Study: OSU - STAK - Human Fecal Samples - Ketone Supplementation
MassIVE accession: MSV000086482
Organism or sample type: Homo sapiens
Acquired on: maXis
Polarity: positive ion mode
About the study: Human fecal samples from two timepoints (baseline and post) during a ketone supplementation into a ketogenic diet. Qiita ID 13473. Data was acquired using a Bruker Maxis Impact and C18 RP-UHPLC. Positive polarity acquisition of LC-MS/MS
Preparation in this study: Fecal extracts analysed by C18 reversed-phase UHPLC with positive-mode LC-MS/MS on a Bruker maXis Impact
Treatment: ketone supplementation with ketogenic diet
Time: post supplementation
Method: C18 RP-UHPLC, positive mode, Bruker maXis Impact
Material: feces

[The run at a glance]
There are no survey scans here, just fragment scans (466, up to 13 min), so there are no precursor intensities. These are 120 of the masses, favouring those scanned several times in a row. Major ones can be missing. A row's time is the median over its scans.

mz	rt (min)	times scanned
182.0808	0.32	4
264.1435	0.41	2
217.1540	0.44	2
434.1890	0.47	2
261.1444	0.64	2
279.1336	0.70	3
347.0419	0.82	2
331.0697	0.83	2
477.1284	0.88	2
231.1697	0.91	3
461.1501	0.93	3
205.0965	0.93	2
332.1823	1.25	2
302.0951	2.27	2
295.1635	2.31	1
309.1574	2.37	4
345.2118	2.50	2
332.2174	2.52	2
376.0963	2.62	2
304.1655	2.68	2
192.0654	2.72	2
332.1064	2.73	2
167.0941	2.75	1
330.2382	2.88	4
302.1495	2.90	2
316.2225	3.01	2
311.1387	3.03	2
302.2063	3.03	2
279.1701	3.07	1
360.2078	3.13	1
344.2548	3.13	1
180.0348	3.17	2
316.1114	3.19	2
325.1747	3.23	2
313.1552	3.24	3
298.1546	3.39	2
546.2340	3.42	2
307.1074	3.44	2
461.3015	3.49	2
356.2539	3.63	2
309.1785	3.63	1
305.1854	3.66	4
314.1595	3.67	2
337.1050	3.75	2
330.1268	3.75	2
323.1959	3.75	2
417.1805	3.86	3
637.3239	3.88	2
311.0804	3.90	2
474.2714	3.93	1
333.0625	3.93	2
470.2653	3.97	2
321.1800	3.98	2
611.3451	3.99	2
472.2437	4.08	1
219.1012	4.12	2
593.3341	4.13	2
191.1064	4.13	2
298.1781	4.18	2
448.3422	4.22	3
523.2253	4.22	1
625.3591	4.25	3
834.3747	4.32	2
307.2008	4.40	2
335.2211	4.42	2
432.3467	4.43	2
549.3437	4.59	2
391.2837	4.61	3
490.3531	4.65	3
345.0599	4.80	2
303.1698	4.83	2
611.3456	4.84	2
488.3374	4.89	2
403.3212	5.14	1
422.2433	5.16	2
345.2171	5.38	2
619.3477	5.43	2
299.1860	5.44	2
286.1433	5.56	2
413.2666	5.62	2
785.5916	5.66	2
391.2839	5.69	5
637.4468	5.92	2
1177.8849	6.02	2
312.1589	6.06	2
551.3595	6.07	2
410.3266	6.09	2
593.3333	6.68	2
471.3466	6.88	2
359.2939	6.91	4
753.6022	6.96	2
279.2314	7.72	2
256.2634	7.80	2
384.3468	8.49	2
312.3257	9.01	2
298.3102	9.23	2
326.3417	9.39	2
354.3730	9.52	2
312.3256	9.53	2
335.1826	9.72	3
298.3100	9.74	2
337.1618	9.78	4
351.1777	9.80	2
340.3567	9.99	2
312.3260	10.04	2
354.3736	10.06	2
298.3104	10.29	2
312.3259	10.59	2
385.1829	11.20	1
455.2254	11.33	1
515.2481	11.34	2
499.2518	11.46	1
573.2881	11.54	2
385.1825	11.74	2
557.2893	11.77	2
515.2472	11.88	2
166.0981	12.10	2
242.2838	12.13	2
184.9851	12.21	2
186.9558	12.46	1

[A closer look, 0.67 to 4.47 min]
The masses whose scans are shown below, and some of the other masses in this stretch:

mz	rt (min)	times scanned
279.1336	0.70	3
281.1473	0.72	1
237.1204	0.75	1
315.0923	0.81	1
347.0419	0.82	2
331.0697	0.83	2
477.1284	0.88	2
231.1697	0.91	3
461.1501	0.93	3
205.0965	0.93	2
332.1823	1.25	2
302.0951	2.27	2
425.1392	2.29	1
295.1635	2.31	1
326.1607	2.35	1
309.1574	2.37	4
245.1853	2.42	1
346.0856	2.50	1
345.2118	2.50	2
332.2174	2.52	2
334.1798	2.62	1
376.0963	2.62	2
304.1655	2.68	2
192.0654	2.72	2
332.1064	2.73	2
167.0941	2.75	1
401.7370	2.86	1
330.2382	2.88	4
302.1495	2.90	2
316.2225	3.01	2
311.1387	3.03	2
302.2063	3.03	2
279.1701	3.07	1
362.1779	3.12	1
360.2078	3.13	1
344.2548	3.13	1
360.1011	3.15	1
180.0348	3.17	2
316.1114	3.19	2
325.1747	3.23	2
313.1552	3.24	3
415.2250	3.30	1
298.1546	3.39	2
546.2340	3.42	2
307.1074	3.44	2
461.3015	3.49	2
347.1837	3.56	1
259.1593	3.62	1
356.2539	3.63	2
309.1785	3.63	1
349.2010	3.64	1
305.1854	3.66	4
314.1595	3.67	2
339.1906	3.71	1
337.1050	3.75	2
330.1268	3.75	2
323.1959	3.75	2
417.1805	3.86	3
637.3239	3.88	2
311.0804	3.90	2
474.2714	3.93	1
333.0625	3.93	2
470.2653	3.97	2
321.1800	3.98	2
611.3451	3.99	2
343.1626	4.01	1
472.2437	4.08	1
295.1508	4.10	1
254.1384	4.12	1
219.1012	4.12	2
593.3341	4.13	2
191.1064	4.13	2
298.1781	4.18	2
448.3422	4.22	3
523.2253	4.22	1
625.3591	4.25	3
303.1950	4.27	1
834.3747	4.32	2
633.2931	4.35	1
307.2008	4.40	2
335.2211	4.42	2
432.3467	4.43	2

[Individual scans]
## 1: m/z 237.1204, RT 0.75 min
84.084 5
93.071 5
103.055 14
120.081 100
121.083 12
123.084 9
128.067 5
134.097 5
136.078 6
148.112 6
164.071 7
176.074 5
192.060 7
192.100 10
Tentatively Valylproline, CC(C)C(N)C(=O)N1CCCC1C(=O)O or a related isomer (C10H18N2O3, [M+Na]+). Another ion of the same compound would help confirm this. Confidence 0.59.
Peaks:
  192.100 C9H15NNaO2+ (CH3NO lost)
  164.071 C9H10NO2+
  148.112 C10H14N+
  134.097 C9H12N+
  120.081 C8H10N+
  103.055 C8H7+
  93.071 C7H9+

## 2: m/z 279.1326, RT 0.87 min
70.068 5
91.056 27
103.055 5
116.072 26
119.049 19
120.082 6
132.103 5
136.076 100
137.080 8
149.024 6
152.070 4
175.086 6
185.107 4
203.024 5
Tentative composition C14H19N2O4+. Confidence 0.72. Class: Carboxylic acids and derivatives. A better scan would help confirm this.
Peaks:
  185.107 C12H13N2+ (C2H6O4 lost)
  175.086 C10H11N2O+
  152.070 C8H10NO2+
  149.024 C8H5O3+
  136.076 C8H10NO+
  132.103 C6H14NO2+
  119.049 C8H7O+

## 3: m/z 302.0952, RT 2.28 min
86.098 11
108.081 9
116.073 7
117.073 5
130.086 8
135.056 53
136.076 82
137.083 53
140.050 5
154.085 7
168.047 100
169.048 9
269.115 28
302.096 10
Tentatively Cc1c[nH]c(CSc2nc3ccc(O)cc3[nH]2)c(C)c1=O (C15H15N3O2S, [M+H]+). Confidence 0.56. Class: Benzimidazoles.
Peaks:
  302.096 C15H16N3O2S+ (precursor)
  168.047 C8H10NOS+
  140.050 C10H6N+
  137.083 C8H11NO+•
  136.076 C8H10NO+
  135.056 C7H7N2O+
  108.081 C7H10N+
Possible structures for C15H15N3O2S [M+H]+ (probability):
  Cc1c[nH]c(CSc2nc3ccc(O)cc3[nH]2)c(C)c1=O: 0.56
  COc1ccnc(CSc2nc3c(O)cccc3[nH]2)c1C (in silico): 0.04
  not listed: 0.40

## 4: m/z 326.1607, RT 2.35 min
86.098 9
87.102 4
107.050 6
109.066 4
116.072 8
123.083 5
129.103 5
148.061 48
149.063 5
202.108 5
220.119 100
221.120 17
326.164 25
Unknown.

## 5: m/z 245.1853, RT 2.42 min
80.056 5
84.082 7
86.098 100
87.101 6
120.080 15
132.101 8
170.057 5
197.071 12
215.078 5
The ion is C12H25N2O3+. A better scan would help confirm this. Much of the strong signal is not assigned to this ion.

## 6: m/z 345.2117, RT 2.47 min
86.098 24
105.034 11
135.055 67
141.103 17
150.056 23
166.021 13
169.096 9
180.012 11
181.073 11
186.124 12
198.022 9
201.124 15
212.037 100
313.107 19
The ion is C15H29N4O5+. A better scan would help confirm this. Much of the strong signal is not assigned to this ion.

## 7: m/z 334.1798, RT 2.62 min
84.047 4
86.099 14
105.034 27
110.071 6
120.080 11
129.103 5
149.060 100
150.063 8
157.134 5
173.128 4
Fragments with one fitting formula: 157.134 C8H17N2O+, 120.080 C8H10N+, 110.071 C5H8N3+.

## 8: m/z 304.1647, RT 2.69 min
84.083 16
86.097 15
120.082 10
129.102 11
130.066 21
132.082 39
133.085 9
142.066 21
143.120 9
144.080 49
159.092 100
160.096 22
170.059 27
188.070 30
Tentatively tryptophylvaline, CC(C)C(NC(=O)C(N)Cc1c[nH]c2ccccc12)C(=O)O or a related isomer (C16H21N3O3, [M+H]+). Confidence 0.69. Class: Carboxylic acids and derivatives.
Peaks:
  188.070 C11H10NO2+
  159.092 C10H11N2+
  142.066 C10H8N+
  130.066 C9H8N+
  129.102 C6H13N2O+
  86.097 C5H12N+

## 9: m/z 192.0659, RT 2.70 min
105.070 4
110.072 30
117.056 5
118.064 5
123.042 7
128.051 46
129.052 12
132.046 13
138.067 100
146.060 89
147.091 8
[M+H]+ of C10H9NO3, probably (2-oxo-2,3-dihydro-1H-indol-3-yl)acetic acid, O=C(O)CC1C(O)=Nc2ccccc21. Confidence 0.74. Class: Indoles and derivatives.
Peaks:
  146.060 C9H8NO+ (CH2O2 lost)
  138.067 C8H10O2+•
  105.070 C8H9+ (C2HNO3 lost)
Possible structures for C10H9NO3 [M+H]+ (probability):
  (2-oxo-2,3-dihydro-1H-indol-3-yl)acetic acid, O=C(O)CC1C(O)=Nc2ccccc21: 0.74
  3-hydroxy-3,4-dihydro-1H-1-benzazepine-2,5-dione, O=C1CC(O)C(=O)Nc2ccccc21: 0.05
  not listed: 0.21

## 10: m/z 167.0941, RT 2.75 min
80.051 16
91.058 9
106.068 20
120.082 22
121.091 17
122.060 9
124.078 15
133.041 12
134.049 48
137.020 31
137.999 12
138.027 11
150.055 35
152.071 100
Fragments with one fitting formula: 152.071 C8H10NO2+, 122.060 C7H8NO+, 120.082 C8H10N+. Commonly read as 120.082 (phenylalanine immonium), though other structures fit.

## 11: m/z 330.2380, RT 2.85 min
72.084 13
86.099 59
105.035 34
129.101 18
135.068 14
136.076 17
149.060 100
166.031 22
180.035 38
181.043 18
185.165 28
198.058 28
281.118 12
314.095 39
The ion is C16H32N3O4+. A better scan would help confirm this. Much of the strong signal is not assigned to this ion.

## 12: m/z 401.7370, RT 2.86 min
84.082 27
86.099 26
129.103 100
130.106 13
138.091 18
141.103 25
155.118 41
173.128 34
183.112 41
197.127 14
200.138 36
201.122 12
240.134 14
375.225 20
Fragments with one fitting formula: 141.103 C7H13N2O+, 129.103 C6H13N2O+.

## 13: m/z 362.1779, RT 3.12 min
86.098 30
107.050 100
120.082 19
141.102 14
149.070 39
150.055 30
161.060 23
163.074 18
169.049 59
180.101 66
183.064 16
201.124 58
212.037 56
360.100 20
Fragments with one fitting formula: 141.102 C7H13N2O+, 107.050 C7H7O+.

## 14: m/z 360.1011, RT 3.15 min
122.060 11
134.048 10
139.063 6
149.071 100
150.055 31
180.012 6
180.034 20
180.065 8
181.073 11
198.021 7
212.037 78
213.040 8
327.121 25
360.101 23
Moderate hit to Omeprazole sulfide 5-carboxylic acid, COc1ccc2[nH]c(SCc3ncc(C(=O)O)c(OC)c3C)nc2c1; C17H17N3O4S as [M+H]+. The formula is firmer than the structure.
Peaks:
  360.101 C17H18N3O4S+ (precursor)
  327.121 C17H17N3O4+•
  181.073 C9H11NO3+•
  180.065 C9H10NO3+
  150.055 C8H8NO2+
  149.071 C8H9N2O+
  134.048 C7H6N2O+•
  122.060 C7H8NO+

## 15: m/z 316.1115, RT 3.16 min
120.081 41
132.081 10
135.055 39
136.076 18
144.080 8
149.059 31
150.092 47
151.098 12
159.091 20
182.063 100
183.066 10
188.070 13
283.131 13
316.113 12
[M+H]+ of C16H17N3O2S, probably 5-O-Desmethyl Omeprazole Sulfide, COc1c(C)cnc(CSc2nc3ccc(O)cc3[nH]2)c1C. Confidence 0.74. Class: Benzimidazoles.
Peaks:
  316.113 C16H18N3O2S+ (precursor)
  283.131 C16H17N3O2+•
  188.070 C11H10NO2+
  182.063 C9H12NOS+ (*SCc1ncc(C)c(OC)c1C)
  159.091 C10H11N2+
  150.092 C9H12NO+ (*Cc1ncc(C)c(OC)c1C)
  149.059 C9H9O2+
  136.076 C8H10NO+ (*c1ncc(C)c(OC)c1C)
  135.055 C7H7N2O+ (*c1nc2ccc(O)cc2[nH]1)
  132.081 C9H10N+
  120.081 C8H10N+
Possible structures for C16H17N3O2S [M+H]+ (probability):
  5-O-Desmethyl Omeprazole Sulfide, COc1c(C)cnc(CSc2nc3ccc(O)cc3[nH]2)c1C: 0.74
  not listed: 0.26

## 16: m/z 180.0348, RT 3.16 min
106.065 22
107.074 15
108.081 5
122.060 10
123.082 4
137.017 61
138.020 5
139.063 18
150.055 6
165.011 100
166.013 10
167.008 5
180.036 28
Fragments with one fitting formula: 106.065 C7H8N+.

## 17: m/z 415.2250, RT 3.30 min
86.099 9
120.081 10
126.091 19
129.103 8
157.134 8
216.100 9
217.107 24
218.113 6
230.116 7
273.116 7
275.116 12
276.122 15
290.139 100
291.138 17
Fragments with one fitting formula: 157.134 C8H17N2O+, 129.103 C6H13N2O+, 120.081 C8H10N+.

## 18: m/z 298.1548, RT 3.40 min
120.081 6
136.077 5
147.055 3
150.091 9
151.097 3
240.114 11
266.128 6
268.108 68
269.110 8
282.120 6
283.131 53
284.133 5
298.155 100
Tentatively COc1ccc2nc(Cc3ncc(C)c(OC)c3C)[nH]c2c1 (C17H19N3O2, [M+H]+). Confidence 0.52.
Peaks:
  298.155 C17H20N3O2+ (precursor)
  283.131 C16H17N3O2+•
  268.108 C15H14N3O2+ (C2H6 lost)
  266.128 C16H16N3O+ (CH4O lost)
  240.114 C14H14N3O+ (C3H6O lost)
  150.091 C9H12NO+
  147.055 C8H7N2O+
  120.081 C8H10N+
Possible structures for C17H19N3O2 [M+H]+ (probability):
  COc1ccc2nc(Cc3ncc(C)c(OC)c3C)[nH]c2c1: 0.52
  C=C1C(C)=C(OC)C(C)=CN1c1nc2ccc(OC)cc2[nH]1: 0.16
  COc1ccc2c(c1)=NC(C)(c1ncc(C)c(OC)c1C)N=2: 0.04
  not listed: 0.28

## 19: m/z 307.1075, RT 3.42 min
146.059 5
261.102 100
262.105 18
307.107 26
Ion C18H15N2O3+, likely [M+H]+ of C18H14N2O3; structure open. A better scan would help confirm this. Confidence 0.80.
Peaks:
  307.107 C18H15N2O3+ (precursor)
  261.102 C17H13N2O+ (CH2O2 lost)

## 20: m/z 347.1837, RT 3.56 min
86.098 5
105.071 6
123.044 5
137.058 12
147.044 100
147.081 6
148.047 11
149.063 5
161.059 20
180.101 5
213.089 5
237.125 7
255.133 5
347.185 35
Ion C20H27O5+, likely [M+H]+ of C20H26O5; structure open. A better scan would help confirm this. Confidence 0.74.
Peaks:
  347.185 C20H27O5+ (precursor)
  147.081 C10H11O+
  147.044 C9H7O2+
  123.044 C7H7O2+
  105.071 C8H9+

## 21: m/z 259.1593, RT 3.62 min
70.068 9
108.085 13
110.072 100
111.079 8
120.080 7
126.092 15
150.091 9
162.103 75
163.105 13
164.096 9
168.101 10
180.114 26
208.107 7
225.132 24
Fragments with one fitting formula: 126.092 C7H12NO+.

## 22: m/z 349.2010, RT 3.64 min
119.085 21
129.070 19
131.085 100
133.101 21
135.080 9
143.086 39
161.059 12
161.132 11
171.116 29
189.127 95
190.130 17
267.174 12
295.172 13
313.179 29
Ion C20H29O5+, likely [M+H]+ of C20H28O5; structure open. Confidence 0.82.
Peaks:
  313.179 C20H25O3+ (2 H2O lost)
  267.174 C19H23O+
  189.127 C13H17O+
  171.116 C13H15+
  161.132 C12H17+
  161.059 C10H9O2+
  143.086 C11H11+
  135.080 C9H11O+
  133.101 C10H13+
  131.085 C10H11+
  129.070 C10H9+
  119.085 C9H11+

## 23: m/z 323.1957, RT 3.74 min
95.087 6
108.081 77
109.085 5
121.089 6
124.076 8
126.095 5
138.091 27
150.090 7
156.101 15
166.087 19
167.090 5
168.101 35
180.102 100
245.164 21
Tentative composition C17H27N2O4+. Confidence 0.64.
Peaks:
  245.164 C15H21N2O+ (C2H6O3 lost)
  180.102 C10H14NO2+
  168.101 C9H14NO2+
  166.087 C9H12NO2+
  156.101 C8H14NO2+
  138.091 C8H12NO+
  124.076 C7H10NO+
  108.081 C7H10N+
  95.087 C7H11+

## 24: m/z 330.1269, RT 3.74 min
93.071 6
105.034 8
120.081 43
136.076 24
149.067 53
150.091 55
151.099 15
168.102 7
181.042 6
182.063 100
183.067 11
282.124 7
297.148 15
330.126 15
Neutral formula C17H19N3O2S ([M+H]+); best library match Ufiprazole, SMILES Cc1cnc(CSc2nc3cc(OC)ccc3[nH]2)c(C)c1OC. Class: Benzimidazoles.
Peaks:
  330.126 C17H20N3O2S+ (precursor)
  297.148 C17H19N3O2+•
  282.124 C16H16N3O2+ (CH4S lost)
  182.063 C9H12NOS+ (*SCc1ncc(C)c(OC)c1C)
  181.042 C8H9N2OS+ (*Sc1nc2cc(OC)ccc2[nH]1)
  168.102 C9H14NO2+
  151.099 C9H13NO+•
  150.091 C9H12NO+ (*Cc1ncc(C)c(OC)c1C)
  136.076 C8H10NO+ (*c1ncc(C)c(OC)c1C)
  120.081 C8H10N+
  93.071 C7H9+

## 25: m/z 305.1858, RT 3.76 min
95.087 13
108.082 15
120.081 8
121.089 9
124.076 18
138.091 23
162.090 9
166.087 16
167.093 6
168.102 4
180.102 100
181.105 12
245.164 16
The ion is C17H25N2O3+. Confidence 0.98.
Peaks:
  245.164 C15H21N2O+ (C2H4O2 lost)
  180.102 C10H14NO2+
  168.102 C9H14NO2+
  166.087 C9H12NO2+
  138.091 C8H12NO+
  124.076 C7H10NO+
  120.081 C8H10N+
  108.082 C7H10N+

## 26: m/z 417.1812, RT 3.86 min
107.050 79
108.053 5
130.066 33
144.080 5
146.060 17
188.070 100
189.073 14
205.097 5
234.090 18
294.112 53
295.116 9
Ion C25H25N2O4+, likely [M+H]+ of C25H24N2O4; structure open. Confidence 0.99.
Peaks:
  294.112 C18H16NO3+
  234.090 C16H12NO+
  205.097 C11H13N2O2+
  188.070 C11H10NO2+
  146.060 C9H8NO+
  144.080 C10H10N+
  130.066 C9H8N+
  107.050 C7H7O+

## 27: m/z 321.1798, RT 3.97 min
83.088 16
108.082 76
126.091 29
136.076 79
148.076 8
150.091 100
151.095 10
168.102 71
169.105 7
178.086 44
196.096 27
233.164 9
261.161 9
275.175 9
Ion C17H25N2O4+, likely [M+H]+ of C17H24N2O4; structure open. Confidence 0.90.
Peaks:
  275.175 C16H23N2O2+ (CH2O2 lost)
  261.161 C15H21N2O2+ (C2H4O2 lost)
  178.086 C10H12NO2+
  168.102 C9H14NO2+
  150.091 C9H12NO+
  148.076 C9H10NO+
  136.076 C8H10NO+
  126.091 C7H12NO+
  108.082 C7H10N+

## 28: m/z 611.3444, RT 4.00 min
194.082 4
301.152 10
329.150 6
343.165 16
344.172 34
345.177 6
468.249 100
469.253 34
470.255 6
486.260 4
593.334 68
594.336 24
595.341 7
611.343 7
Ion C33H47N4O7+, likely [M+H]+ of C33H46N4O7; structure open. Confidence 0.99. Class: Tetrapyrroles and derivatives.
Peaks:
  611.343 C33H47N4O7+ (precursor)
  593.334 C33H45N4O6+ (H2O lost)
  486.260 C26H36N3O6+
  468.249 C26H34N3O5+
  344.172 C16H26NO7+
  343.165 C19H23N2O4+
  329.150 C18H21N2O4+
  194.082 C10H12NO3+
Possible structures for C33H46N4O7 [M+H]+ (probability):
  CCC1C(C=C2NC(Cc3[nH]c(CC4NC(=O)C(C(C)O)=C4C)c(C)c3CCC(=O)O)=C(CCC(=O)O)C2C)NC(=O)C1C: 0.06
  CC=C1C(O)NC(Cc2[nH]c(C=c3[nH]c(=C(O)C4NC(=O)C(C)C4CC)c(C)c3CCC(=O)O)c(CCC(=O)O)c2C)C1C: 0.06
  not listed: 0.88

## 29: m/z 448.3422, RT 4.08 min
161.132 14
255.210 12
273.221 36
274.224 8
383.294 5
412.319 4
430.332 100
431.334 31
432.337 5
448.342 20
The ion is C27H46NO4+. Confidence 1.00. Class: Steroids and steroid derivatives.
Peaks:
  448.342 C27H46NO4+ (precursor)
  430.332 C27H44NO3+ (H2O lost)
  412.319 C27H42NO2+ (2 H2O lost)
  383.294 C26H39O2+
  273.221 C19H29O+
  255.210 C19H27+
  161.132 C12H17+

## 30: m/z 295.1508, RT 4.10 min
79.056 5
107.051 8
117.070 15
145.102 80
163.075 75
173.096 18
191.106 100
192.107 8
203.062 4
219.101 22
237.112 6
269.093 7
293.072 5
Fragments with one fitting formula: 145.102 C11H13+, 117.070 C9H9+.

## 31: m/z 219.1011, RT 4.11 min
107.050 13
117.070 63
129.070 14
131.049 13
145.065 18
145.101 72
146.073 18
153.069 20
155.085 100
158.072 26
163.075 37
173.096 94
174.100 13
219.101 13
The ion is C13H15O3+. Confidence 1.00.
Peaks:
  219.101 C13H15O3+ (precursor)
  173.096 C12H13O+ (CH2O2 lost)
  163.075 C10H11O2+ (C3H4O lost)
  158.072 C11H10O+•
  155.085 C12H11+ (CH2O2 + H2O lost)
  153.069 C12H9+
  146.073 C10H10O+•
  145.101 C11H13+ (C2H2O3 lost)
  145.065 C10H9O+ (C3H6O2 lost)
  131.049 C9H7O+ (C4H8O2 lost)
  129.070 C10H9+ (C3H6O3 lost)
  117.070 C9H9+
  107.050 C7H7O+

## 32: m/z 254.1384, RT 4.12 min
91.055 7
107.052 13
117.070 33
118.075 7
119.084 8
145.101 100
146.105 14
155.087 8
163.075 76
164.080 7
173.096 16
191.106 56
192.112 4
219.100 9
[M+NH4]+ of C13H16O4, probably Ibuprofen carboxy acid, CC(Cc1ccc(C(C)C(=O)O)cc1)C(=O)O. Confidence 0.84. Class: Phenylpropanoic acids.
Peaks:
  191.106 C12H15O2+ (CH5NO2 lost)
  173.096 C12H13O+
  163.075 C10H11O2+ (C3H9NO2 lost)
  145.101 C11H13+
  117.070 C9H9+
  91.055 C7H7+ benzyl/tropylium
Possible structures for C13H16O4 [M+NH4]+ (probability):
  Ibuprofen carboxy acid, CC(Cc1ccc(C(C)C(=O)O)cc1)C(=O)O: 0.84
  2-[3-(1-carboxyethyl)-5-methylphenyl]propanoic acid, Cc1cc(C(C)C(=O)O)cc(C(C)C(=O)O)c1: 0.04
  not listed: 0.12

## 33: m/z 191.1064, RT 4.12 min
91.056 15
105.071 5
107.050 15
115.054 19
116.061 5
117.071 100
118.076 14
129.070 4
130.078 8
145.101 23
The ion is C12H15O2+. Confidence 1.00.
Peaks:
  145.101 C11H13+ (CH2O2 lost)
  129.070 C10H9+ (C2H6O2 lost)
  117.071 C9H9+ (C3H6O2 lost)
  115.054 C9H7+ (C3H8O2 lost)
  107.050 C7H7O+ (C5H8O lost)

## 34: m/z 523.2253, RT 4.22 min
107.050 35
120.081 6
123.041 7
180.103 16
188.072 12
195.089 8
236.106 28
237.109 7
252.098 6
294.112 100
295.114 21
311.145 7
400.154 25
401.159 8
Tentative composition C32H31N2O5+. Confidence 0.69.
Peaks:
  400.154 C25H22NO4+
  311.145 C23H19O+
  294.112 C18H16NO3+
  236.106 C16H14NO+
  180.103 C10H14NO2+
  120.081 C8H10N+
  107.050 C7H7O+

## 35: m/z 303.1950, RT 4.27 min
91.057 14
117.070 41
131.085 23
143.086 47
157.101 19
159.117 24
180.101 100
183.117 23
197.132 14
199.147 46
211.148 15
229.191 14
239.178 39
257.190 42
The ion is C19H27O3+. Confidence 1.00.
Peaks:
  257.190 C18H25O+ (CH2O2 lost)
  239.178 C18H23+ (CH2O2 + H2O lost)
  211.148 C16H19+ (C3H8O3 lost)
  199.147 C15H19+
  197.132 C15H17+
  183.117 C14H15+
  159.117 C12H15+
  157.101 C12H13+
  143.086 C11H11+
  131.085 C10H11+
  117.070 C9H9+

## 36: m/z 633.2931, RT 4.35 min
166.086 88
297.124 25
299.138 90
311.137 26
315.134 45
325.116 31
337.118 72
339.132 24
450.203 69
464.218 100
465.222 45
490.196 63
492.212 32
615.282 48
Mass differences fit H2O to 615.282.

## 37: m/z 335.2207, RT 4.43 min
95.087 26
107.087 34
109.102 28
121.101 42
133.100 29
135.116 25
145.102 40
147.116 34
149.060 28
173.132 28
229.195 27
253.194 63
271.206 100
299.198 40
Ion C20H31O4+, likely [M+H]+ of C20H30O4; structure open. A better scan would help confirm this. Confidence 0.89.
Peaks:
  271.206 C19H27O+ (CH2O2 + H2O lost)
  253.194 C19H25+
  229.195 C17H25+
  173.132 C13H17+
  149.060 C9H9O2+
  145.102 C11H13+
  135.116 C10H15+
  133.100 C10H13+
  121.101 C9H13+
  109.102 C8H13+
Possible structures for C20H30O4 [M+H]+ (probability):
  Agathic acid, C=C1CCC2C(C)(C(=O)O)CCCC2(C)C1CCC(C)=CC(=O)O: 0.16
  C=CC1(C)CC(O)C2(CCC3C(C)(C(=O)O)CCCC3(C)C2=O)C1: 0.10
  CC1(C(=O)O)CCCC2(C)C3CCC4CC3(CCC12)CC4C(=O)O: 0.06
  not listed: 0.68

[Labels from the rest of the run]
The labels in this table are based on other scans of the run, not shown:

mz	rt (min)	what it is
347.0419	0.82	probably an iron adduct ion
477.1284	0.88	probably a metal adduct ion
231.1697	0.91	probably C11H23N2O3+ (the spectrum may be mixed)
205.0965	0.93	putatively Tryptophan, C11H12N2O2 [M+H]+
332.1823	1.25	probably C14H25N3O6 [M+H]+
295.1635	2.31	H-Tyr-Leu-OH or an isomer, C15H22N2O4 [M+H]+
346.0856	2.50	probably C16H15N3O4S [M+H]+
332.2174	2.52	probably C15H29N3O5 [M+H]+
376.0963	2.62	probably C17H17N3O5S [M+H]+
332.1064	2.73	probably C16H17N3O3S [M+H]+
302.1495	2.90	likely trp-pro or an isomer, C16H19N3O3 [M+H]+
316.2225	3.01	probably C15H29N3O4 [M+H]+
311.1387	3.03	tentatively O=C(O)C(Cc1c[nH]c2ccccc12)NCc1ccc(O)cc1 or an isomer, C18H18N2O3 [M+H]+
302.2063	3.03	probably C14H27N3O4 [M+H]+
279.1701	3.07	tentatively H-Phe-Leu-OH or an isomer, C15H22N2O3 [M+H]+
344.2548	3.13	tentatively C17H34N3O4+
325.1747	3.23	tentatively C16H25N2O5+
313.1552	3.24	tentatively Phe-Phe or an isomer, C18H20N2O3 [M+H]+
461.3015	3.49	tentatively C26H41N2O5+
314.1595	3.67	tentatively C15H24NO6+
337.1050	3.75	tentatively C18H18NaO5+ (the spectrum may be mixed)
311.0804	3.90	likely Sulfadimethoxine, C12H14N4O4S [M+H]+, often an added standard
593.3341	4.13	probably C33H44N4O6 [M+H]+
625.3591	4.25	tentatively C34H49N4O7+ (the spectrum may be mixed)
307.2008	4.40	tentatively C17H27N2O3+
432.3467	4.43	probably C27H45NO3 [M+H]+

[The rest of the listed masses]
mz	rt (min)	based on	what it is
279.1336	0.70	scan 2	tentatively C14H19N2O4+
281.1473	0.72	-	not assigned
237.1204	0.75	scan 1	tentatively Valylproline or an isomer, C10H18N2O3 [M+Na]+
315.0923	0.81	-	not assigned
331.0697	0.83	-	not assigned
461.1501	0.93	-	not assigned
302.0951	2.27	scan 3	tentatively Cc1c[nH]c(CSc2nc3ccc(O)cc3[nH]2)c(C)c1=O, C15H15N3O2S [M+H]+
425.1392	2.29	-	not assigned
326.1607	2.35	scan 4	not assigned
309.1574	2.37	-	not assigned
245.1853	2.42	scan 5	probably C12H25N2O3+ (the spectrum may be mixed)
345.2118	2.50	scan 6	probably C15H29N4O5+ (the spectrum may be mixed)
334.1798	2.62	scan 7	not assigned
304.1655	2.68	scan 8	tentatively tryptophylvaline or an isomer, C16H21N3O3 [M+H]+
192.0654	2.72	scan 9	likely (2-oxo-2,3-dihydro-1H-indol-3-yl)acetic acid, C10H9NO3 [M+H]+
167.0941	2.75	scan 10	not assigned
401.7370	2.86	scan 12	not assigned
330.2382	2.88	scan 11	probably C16H32N3O4+ (the spectrum may be mixed)
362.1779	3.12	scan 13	not assigned
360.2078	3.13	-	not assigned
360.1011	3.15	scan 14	tentatively Omeprazole sulfide 5-carboxylic acid or an isomer, C17H17N3O4S [M+H]+
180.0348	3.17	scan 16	not assigned
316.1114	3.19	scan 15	likely 5-O-Desmethyl Omeprazole Sulfide, C16H17N3O2S [M+H]+
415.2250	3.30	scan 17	not assigned
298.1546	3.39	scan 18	tentatively COc1ccc2nc(Cc3ncc(C)c(OC)c3C)[nH]c2c1, C17H19N3O2 [M+H]+
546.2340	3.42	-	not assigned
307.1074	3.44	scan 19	probably C18H14N2O3 [M+H]+
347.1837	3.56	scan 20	probably C20H26O5 [M+H]+
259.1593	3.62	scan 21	not assigned
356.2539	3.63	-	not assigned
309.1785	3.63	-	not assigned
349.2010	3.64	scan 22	probably C20H28O5 [M+H]+
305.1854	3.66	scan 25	C17H25N2O3+
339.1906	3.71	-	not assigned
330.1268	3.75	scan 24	putatively Ufiprazole, C17H19N3O2S [M+H]+
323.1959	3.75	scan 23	tentatively C17H27N2O4+
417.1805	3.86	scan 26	probably C25H24N2O4 [M+H]+
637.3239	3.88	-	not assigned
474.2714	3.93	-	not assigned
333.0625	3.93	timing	probably [M+Na]+ of the molecule that gives 311.0804 (likely Sulfadimethoxine), often an added standard
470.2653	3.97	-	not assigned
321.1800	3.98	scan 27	probably C17H24N2O4 [M+H]+
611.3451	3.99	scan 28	probably C33H46N4O7 [M+H]+
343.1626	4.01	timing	probably [M+Na]+ of the molecule that gives 321.1800 (C17H24N2O4)
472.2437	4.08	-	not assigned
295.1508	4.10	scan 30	not assigned
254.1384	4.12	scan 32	likely Ibuprofen carboxy acid, C13H16O4 [M+NH4]+
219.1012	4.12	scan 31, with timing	probably [M+H-H2O]+ of the molecule that gives 254.1384 (likely Ibuprofen carboxy acid)
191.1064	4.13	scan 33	C12H15O2+
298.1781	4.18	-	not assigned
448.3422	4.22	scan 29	C27H46NO4+
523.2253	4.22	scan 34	tentatively C32H31N2O5+
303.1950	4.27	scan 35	C19H27O3+
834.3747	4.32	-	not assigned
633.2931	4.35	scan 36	not assigned
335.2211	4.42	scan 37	probably C20H30O4 [M+H]+

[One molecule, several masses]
- At 3.90 min, 2 masses probably come from one molecule, likely Sulfadimethoxine (C12H14N4O4S), often an added standard: 311.0804 [M+H]+ and 333.0625 [M+Na]+.
- At 3.98 min, 2 masses probably come from one molecule, C17H24N2O4: 321.1800 [M+H]+ and 343.1626 [M+Na]+.
- At 4.12 min, 2 masses probably come from one molecule, likely Ibuprofen carboxy acid (C13H16O4): 254.1384 [M+NH4]+ and 219.1012 [M+H-H2O]+.